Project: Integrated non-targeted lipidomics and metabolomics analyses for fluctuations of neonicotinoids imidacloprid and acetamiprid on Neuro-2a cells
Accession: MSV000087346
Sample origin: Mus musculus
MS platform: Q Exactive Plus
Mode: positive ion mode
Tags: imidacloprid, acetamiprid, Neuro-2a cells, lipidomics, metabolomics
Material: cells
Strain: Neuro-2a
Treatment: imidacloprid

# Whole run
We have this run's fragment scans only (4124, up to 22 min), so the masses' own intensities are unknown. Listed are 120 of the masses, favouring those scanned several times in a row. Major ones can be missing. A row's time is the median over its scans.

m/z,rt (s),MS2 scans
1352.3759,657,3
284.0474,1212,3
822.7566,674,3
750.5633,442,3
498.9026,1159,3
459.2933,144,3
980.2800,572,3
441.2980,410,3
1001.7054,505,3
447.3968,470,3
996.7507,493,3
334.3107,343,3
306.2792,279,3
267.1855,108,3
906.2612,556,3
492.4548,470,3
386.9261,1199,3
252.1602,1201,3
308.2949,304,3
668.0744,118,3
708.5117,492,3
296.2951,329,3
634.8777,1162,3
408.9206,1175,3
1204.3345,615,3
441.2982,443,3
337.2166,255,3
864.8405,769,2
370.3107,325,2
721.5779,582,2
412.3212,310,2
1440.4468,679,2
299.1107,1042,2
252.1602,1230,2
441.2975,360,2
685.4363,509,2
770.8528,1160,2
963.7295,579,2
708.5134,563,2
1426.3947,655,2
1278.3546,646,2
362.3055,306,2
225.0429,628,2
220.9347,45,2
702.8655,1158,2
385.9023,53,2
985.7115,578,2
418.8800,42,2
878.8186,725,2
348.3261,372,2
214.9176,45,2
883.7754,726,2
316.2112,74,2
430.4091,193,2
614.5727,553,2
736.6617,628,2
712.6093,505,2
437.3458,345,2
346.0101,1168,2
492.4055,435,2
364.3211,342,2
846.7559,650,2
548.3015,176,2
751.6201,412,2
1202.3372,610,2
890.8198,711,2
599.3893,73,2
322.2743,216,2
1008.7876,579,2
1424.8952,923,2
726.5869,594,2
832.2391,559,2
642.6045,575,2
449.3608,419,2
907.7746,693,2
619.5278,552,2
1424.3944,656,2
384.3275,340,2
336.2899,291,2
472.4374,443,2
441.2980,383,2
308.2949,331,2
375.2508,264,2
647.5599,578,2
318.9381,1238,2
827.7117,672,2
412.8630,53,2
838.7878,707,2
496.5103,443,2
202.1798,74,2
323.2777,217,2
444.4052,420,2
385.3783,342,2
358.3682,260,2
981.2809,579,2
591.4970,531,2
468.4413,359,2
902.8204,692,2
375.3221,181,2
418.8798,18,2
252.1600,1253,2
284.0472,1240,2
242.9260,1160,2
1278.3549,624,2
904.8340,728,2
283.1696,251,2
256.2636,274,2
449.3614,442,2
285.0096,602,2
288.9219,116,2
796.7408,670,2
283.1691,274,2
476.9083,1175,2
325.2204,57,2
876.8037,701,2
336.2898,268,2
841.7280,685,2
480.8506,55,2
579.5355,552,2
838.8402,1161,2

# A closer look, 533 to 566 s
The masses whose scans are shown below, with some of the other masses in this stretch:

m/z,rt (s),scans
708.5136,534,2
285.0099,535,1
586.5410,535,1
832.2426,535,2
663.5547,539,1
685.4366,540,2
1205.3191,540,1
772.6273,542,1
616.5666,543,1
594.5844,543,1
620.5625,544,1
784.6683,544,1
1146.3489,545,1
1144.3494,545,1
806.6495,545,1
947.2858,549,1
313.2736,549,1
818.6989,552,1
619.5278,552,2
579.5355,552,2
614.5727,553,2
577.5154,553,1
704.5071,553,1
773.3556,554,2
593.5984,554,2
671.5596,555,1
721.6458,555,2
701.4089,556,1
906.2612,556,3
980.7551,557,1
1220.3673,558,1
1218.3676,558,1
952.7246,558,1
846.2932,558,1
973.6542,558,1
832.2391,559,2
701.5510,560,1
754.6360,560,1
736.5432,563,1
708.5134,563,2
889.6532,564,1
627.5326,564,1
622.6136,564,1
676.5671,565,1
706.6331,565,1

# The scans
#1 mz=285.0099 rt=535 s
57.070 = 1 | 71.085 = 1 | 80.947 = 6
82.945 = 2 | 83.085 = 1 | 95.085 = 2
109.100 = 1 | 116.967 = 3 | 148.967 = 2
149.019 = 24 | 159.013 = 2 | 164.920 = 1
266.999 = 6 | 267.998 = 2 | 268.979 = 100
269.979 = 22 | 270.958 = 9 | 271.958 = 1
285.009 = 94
Tentative formulas, best first: C11H10ClN2O3S+, score 0.09. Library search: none.

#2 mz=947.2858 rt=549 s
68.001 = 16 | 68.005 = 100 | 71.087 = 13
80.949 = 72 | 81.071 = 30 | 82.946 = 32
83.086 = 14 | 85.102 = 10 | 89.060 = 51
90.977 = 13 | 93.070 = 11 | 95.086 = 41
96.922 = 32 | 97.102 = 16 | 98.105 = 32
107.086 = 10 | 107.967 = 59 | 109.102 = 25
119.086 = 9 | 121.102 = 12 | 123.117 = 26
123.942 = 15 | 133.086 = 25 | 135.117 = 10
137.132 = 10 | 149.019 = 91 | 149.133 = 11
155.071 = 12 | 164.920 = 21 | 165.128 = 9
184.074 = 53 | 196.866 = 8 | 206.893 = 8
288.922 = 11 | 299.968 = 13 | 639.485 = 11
By mass alone: 149.133 C11H17+, 135.117 C10H15+, 133.086 C6H13O3+, 121.102 C9H13+, 119.086 C9H11+, 109.102 C8H13+, 107.086 C8H11+, 97.102 C7H13+, 95.086 C7H11+, 93.070 C7H9+, 89.060 C4H9O2+, 85.102 C6H13+, 83.086 C6H11+, 81.071 C6H9+, 71.087 C5H11+. No confident formula. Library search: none.

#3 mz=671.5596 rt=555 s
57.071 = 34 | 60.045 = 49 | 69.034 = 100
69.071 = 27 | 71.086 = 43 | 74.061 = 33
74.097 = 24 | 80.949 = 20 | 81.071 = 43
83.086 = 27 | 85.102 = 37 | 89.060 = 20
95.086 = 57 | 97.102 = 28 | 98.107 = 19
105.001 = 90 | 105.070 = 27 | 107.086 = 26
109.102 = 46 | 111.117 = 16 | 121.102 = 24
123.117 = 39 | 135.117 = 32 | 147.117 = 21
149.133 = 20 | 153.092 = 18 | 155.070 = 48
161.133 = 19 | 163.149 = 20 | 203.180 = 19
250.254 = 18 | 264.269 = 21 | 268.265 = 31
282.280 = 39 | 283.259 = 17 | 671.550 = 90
By mass alone: 163.149 C12H19+, 161.133 C12H17+, 153.092 C9H13O2+, 149.133 C11H17+, 147.117 C11H15+, 135.117 C10H15+, 121.102 C9H13+, 111.117 C8H15+, 109.102 C8H13+, 107.086 C8H11+, 105.070 C8H9+, 97.102 C7H13+, 95.086 C7H11+, 89.060 C4H9O2+, 85.102 C6H13+, 83.086 C6H11+, 81.071 C6H9+, 74.097 C4H12N+, 74.061 C3H8NO+, 71.086 C5H11+, 69.071 C5H9+, 69.034 C4H5O+, 60.045 C2H6NO+, 57.071 C4H9+. No confident formula. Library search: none.

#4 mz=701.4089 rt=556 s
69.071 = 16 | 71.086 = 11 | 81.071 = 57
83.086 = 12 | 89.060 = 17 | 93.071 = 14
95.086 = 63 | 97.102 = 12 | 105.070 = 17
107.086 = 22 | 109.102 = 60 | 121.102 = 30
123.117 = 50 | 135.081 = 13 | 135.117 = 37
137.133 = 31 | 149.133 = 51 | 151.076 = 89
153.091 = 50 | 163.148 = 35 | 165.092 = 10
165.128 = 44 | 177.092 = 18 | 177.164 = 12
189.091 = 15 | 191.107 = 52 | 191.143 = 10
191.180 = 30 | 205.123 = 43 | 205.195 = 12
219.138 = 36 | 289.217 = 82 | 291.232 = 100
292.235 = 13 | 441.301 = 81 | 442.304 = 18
Ion formula probably C42H63KO4P+. Another ion of the same compound would help confirm this. Confidence 0.76.
Peak formulas, by exact mass: 69.071 C5H9+ | 71.086 C5H11+ | 81.071 C6H9+ | 83.086 C6H11+ | 93.071 C7H9+ | 95.086 C7H11+ | 97.102 C7H13+ | 105.070 C8H9+ | 107.086 C8H11+ | 109.102 C8H13+ | 121.102 C9H13+ | 135.081 C9H11O+ | 135.117 C10H15+ | 137.133 C10H17+ | 149.133 C11H17+ | 163.148 C12H19+ | 165.128 C11H17O+ | 177.164 C13H21+ | 191.143 C13H19O+ | 191.180 C14H23+ | 205.195 C15H25+

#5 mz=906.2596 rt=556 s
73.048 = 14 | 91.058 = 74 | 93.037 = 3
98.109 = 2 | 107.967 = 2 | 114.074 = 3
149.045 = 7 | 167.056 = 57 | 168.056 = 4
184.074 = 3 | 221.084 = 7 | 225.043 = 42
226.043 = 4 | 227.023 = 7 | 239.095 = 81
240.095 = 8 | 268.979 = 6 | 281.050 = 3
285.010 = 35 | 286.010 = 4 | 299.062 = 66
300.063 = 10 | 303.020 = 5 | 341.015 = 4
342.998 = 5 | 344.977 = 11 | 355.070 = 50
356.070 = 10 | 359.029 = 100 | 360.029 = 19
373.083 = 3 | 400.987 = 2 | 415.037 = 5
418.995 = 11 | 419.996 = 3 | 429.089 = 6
Reads as siloxane background ion. Confidence 0.95.

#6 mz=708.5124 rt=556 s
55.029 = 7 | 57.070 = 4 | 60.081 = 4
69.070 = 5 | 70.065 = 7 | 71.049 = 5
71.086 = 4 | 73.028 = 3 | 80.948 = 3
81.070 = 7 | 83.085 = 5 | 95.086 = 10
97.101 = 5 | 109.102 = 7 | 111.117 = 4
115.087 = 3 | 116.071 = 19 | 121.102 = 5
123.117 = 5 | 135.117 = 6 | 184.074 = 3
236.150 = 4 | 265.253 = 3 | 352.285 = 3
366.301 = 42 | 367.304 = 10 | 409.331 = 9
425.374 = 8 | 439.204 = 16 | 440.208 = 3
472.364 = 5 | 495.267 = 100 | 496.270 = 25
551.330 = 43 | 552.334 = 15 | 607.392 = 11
By mass alone: 135.117 C10H15+, 121.102 C9H13+, 116.071 C5H10NO2+, 109.102 C8H13+, 95.086 C7H11+, 83.085 C6H11+, 81.070 C6H9+, 70.065 C4H8N+, 55.029 C2H3N2+. No confident formula. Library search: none.

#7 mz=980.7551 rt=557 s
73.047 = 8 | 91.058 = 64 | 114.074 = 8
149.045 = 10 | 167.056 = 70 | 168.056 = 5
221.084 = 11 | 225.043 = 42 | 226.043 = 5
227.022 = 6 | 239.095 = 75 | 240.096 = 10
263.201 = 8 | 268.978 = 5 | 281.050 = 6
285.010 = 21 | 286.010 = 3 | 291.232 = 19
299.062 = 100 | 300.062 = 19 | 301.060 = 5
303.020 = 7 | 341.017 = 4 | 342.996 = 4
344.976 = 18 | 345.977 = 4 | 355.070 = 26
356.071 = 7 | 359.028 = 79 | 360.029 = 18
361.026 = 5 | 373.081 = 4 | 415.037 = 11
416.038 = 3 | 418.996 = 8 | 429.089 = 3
Reads as siloxane background ion. Confidence 0.95.

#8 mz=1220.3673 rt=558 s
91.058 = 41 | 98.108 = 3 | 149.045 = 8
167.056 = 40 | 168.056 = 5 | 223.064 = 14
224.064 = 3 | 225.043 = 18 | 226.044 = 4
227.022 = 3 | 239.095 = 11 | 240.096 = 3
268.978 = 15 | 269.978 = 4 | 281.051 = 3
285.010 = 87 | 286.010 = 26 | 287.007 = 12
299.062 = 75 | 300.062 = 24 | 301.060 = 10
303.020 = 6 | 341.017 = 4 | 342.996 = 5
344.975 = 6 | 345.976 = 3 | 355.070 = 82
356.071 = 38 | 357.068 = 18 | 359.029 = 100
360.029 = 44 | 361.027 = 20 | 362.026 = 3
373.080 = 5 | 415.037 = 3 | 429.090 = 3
Reads as siloxane background ion. Confidence 0.95.

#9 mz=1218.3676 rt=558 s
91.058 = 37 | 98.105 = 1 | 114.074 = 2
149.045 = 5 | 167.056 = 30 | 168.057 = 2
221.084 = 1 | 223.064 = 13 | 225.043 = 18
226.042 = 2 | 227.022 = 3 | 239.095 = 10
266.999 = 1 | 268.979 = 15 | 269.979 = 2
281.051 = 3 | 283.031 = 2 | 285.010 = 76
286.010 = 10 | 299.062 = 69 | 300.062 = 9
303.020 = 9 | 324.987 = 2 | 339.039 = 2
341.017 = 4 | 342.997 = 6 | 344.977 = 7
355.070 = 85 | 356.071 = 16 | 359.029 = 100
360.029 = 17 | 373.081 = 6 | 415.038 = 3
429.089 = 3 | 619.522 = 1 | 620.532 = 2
Reads as siloxane background ion. Confidence 0.95.

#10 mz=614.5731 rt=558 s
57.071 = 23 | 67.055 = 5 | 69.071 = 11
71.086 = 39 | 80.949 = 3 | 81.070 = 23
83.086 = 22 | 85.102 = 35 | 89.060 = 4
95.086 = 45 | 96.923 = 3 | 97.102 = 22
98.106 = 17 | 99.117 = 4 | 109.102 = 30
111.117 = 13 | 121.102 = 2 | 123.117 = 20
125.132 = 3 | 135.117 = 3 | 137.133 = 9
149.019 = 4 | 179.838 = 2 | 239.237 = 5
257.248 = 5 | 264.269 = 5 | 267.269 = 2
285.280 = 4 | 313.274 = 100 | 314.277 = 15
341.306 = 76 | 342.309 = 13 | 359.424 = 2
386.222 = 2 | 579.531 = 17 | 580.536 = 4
Likely formula C37H72O5 ([M+NH4]+, ion C37H76NO5+). Confidence 0.99. Class: Glycerolipids.
Peak formulas, by exact mass: 57.071 C4H9+ | 67.055 C5H7+ | 69.071 C5H9+ | 71.086 C5H11+ | 81.070 C6H9+ | 83.086 C6H11+ | 85.102 C6H13+ | 95.086 C7H11+ | 97.102 C7H13+ | 109.102 C8H13+ | 111.117 C8H15+ | 137.133 C10H17+ | 239.237 C16H31O+ | 257.248 C16H33O2+ | 264.269 C18H34N+ | 285.280 C18H37O2+ | 313.274 C19H37O3+ | 341.306 C21H41O3+

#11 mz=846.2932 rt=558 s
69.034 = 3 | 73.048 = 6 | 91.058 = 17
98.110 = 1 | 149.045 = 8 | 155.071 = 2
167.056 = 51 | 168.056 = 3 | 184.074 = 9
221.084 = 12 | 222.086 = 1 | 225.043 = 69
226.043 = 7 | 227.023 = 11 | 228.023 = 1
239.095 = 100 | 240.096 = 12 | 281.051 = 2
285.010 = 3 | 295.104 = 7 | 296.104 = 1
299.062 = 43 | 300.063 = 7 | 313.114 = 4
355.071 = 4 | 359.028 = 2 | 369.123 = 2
Reads as siloxane background ion. Confidence 0.95.

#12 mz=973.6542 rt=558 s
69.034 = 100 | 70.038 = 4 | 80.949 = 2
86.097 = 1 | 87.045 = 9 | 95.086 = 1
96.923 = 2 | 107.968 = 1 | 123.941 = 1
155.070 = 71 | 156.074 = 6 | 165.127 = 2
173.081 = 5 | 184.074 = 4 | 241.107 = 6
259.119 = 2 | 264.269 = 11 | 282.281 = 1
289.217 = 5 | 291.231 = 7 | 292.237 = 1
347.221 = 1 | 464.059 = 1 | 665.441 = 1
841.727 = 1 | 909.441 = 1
By mass alone: 87.045 C4H7O2+, 69.034 C4H5O+. No confident formula. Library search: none.

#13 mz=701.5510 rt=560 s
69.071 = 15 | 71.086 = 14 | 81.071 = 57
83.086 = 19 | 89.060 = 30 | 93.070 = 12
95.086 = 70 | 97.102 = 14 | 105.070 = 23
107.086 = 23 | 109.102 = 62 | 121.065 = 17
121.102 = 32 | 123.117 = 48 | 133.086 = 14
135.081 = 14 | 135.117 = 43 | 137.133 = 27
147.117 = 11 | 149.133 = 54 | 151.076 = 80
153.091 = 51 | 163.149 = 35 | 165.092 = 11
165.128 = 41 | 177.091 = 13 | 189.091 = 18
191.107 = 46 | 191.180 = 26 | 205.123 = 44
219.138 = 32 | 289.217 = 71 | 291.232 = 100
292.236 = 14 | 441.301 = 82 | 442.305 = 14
By mass alone: 163.149 C12H19+, 149.133 C11H17+, 147.117 C11H15+, 137.133 C10H17+, 135.117 C10H15+, 121.102 C9H13+, 121.065 C8H9O+, 109.102 C8H13+, 107.086 C8H11+, 105.070 C8H9+, 97.102 C7H13+, 95.086 C7H11+, 93.070 C7H9+, 89.060 C4H9O2+, 83.086 C6H11+, 81.071 C6H9+, 71.086 C5H11+, 69.071 C5H9+. No confident formula. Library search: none.

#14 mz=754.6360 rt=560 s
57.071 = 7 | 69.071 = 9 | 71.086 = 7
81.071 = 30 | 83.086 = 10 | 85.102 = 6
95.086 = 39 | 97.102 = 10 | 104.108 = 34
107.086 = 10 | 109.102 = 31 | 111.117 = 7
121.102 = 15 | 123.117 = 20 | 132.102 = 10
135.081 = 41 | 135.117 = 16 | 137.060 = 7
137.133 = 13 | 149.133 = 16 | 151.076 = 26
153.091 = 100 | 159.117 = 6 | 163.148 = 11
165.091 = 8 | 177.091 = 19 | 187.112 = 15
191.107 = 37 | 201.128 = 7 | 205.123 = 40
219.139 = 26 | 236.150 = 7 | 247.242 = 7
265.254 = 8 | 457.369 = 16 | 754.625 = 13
Tentative formulas, best first: C48H84NO5+, score 0.78. Assuming C48H84NO5+: peaks explained: 457.369 C30H49O3+, 265.254 C18H33O+, 247.242 C18H31+, 236.150 C10H22NO5+, 219.139 C14H19O2+, 205.123 C13H17O2+, 201.128 C14H17O+, 191.107 C12H15O2+, 187.112 C13H15O+, 177.091 C11H13O2+, 165.091 C10H13O2+, 163.148 C12H19+, 159.117 C12H15+, 153.091 C9H13O2+, 151.076 C9H11O2+, 149.133 C11H17+, 137.133 C10H17+, 137.060 C8H9O2+, 135.117 C10H15+, 135.081 C9H11O+, 121.102 C9H13+, 111.117 C8H15+, 109.102 C8H13+, 107.086 C8H11+, 97.102 C7H13+, 95.086 C7H11+, 85.102 C6H13+, 83.086 C6H11+, 81.071 C6H9+, 71.086 C5H11+, 69.071 C5H9+, 57.071 C4H9+. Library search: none.

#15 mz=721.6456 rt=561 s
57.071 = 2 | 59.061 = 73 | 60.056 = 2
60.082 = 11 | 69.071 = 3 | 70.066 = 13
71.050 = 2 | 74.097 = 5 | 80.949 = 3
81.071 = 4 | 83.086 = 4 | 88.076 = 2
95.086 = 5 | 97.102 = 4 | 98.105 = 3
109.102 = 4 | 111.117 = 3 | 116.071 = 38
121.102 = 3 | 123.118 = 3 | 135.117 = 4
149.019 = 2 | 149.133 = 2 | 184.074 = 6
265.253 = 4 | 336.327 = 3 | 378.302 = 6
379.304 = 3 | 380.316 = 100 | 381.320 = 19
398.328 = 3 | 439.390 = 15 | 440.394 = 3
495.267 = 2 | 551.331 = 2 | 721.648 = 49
Tentative formulas, best first: C44H85N2O5+, score 0.80. Assuming C44H85N2O5+: peaks explained: 439.390 C26H51N2O3+, 380.316 C23H42NO3+, 378.302 C23H40NO3+, 265.253 C18H33O+, 135.117 C10H15+, 116.071 C5H10NO2+, 109.102 C8H13+, 95.086 C7H11+, 74.097 C4H12N+, 70.066 C4H8N+, 60.082 C3H10N+, 59.061 C2H7N2+. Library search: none.

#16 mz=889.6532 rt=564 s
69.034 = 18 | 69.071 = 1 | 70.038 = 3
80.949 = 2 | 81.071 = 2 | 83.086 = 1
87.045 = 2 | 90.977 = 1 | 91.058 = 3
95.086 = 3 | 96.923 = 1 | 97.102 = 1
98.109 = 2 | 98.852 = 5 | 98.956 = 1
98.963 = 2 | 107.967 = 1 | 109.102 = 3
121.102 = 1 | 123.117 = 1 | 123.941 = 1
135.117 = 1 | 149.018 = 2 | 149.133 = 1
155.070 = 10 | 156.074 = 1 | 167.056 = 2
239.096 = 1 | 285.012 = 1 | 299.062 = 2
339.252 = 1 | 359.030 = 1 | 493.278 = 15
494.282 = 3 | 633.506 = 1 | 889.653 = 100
By mass alone: 149.133 C11H17+, 135.117 C10H15+, 121.102 C9H13+, 109.102 C8H13+, 95.086 C7H11+, 87.045 C4H7O2+, 83.086 C6H11+, 81.071 C6H9+, 69.071 C5H9+, 69.034 C4H5O+. No confident formula. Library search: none.

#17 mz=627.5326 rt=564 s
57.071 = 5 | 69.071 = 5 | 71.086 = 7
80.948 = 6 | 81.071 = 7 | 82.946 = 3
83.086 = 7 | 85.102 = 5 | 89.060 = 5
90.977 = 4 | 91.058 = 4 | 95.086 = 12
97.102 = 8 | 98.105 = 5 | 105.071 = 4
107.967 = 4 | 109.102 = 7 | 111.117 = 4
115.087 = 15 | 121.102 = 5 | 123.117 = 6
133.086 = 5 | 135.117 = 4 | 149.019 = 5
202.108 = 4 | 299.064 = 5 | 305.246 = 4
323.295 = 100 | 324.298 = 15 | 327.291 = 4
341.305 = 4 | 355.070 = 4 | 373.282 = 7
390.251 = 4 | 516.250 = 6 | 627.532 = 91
Likely formula C39H72O4 ([M+Na]+, ion C39H72NaO4+). Confidence 0.88. Class: Fatty Acyls.
Peak formulas, by exact mass: 57.071 C4H9+ | 69.071 C5H9+ | 71.086 C5H11+ | 81.071 C6H9+ | 83.086 C6H11+ | 85.102 C6H13+ | 95.086 C7H11+ | 97.102 C7H13+ | 105.071 C8H9+ | 109.102 C8H13+ | 111.117 C8H15+ | 121.102 C9H13+ | 305.246 C18H34NaO2+ | 627.532 precursor

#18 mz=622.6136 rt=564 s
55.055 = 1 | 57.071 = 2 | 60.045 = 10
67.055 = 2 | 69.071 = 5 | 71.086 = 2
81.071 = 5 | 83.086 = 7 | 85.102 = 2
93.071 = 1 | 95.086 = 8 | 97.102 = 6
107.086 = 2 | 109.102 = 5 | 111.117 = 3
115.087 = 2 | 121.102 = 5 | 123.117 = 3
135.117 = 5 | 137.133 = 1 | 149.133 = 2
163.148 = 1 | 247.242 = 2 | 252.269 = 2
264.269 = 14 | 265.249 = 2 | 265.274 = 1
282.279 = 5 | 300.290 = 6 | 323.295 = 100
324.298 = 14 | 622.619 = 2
Likely the lipid Cer 40:1;O2 (C40H79NO3, [M+H]+). Confidence 0.71.
Peak formulas, by exact mass: 60.045 C2H6NO+ | 69.071 C5H9+ | 81.071 C6H9+ | 83.086 C6H11+ | 95.086 C7H11+ | 97.102 C7H13+ | 109.102 C8H13+ | 121.102 C9H13+ | 135.117 C10H15+ | 264.269 C18H34N+ | 282.279 C18H36NO+ | 300.290 C18H38NO2+ | 323.295 C21H39O2+ | 622.619 precursor

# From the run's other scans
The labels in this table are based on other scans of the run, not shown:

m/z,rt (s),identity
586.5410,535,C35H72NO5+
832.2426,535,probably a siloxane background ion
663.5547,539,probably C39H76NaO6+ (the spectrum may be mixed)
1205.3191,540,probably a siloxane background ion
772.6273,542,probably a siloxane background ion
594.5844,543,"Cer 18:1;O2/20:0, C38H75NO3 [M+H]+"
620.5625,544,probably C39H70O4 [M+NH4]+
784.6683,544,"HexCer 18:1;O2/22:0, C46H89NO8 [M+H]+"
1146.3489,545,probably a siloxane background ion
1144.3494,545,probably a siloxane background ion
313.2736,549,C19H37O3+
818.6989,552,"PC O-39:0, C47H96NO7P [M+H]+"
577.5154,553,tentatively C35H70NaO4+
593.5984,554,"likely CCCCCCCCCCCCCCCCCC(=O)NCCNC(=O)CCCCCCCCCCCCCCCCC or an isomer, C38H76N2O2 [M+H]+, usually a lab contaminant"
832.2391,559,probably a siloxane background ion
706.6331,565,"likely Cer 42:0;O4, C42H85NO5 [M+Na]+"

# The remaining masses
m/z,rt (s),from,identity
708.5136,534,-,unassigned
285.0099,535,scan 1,unassigned
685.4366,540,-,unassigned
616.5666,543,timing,probably [M+Na]+ of the molecule that gives 594.5844 (Cer 18:1;O2/20:0)
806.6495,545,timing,probably [M+Na]+ of the molecule that gives 784.6683 (HexCer 18:1;O2/22:0)
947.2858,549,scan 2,unassigned
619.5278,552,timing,probably [M+Na]+ of the molecule that gives 614.5727 (C37H72O5)
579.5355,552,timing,probably [M+H-H2O]+ of the molecule that gives 614.5727 (C37H72O5)
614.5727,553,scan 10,probably C37H72O5 [M+NH4]+
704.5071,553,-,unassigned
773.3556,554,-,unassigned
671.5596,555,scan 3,unassigned
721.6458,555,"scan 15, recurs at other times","unassigned (perhaps background, or a peak's tail)"
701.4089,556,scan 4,tentatively C42H63KO4P+
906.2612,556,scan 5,probably a siloxane background ion
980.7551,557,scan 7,probably a siloxane background ion
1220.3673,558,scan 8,probably a siloxane background ion
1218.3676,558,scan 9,probably a siloxane background ion
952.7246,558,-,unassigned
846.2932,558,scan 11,probably a siloxane background ion
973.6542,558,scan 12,unassigned
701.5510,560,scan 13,unassigned
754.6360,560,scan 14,unassigned
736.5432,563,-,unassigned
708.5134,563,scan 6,unassigned
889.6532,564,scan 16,unassigned
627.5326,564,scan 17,probably C39H72O4 [M+Na]+
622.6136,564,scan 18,"likely Cer 40:1;O2, C40H79NO3 [M+H]+"
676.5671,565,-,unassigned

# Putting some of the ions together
- At 543 s, 2 masses probably come from one molecule, Cer 18:1;O2/20:0 (C38H75NO3): 594.5844 [M+H]+ and 616.5666 [M+Na]+.
- At 544 s, 2 masses probably come from one molecule, HexCer 18:1;O2/22:0 (C46H89NO8): 784.6683 [M+H]+ and 806.6495 [M+Na]+.
- At 553 s, 3 masses probably come from one molecule, C37H72O5: 614.5727 [M+NH4]+, 619.5278 [M+Na]+ and 579.5355 [M+H-H2O]+.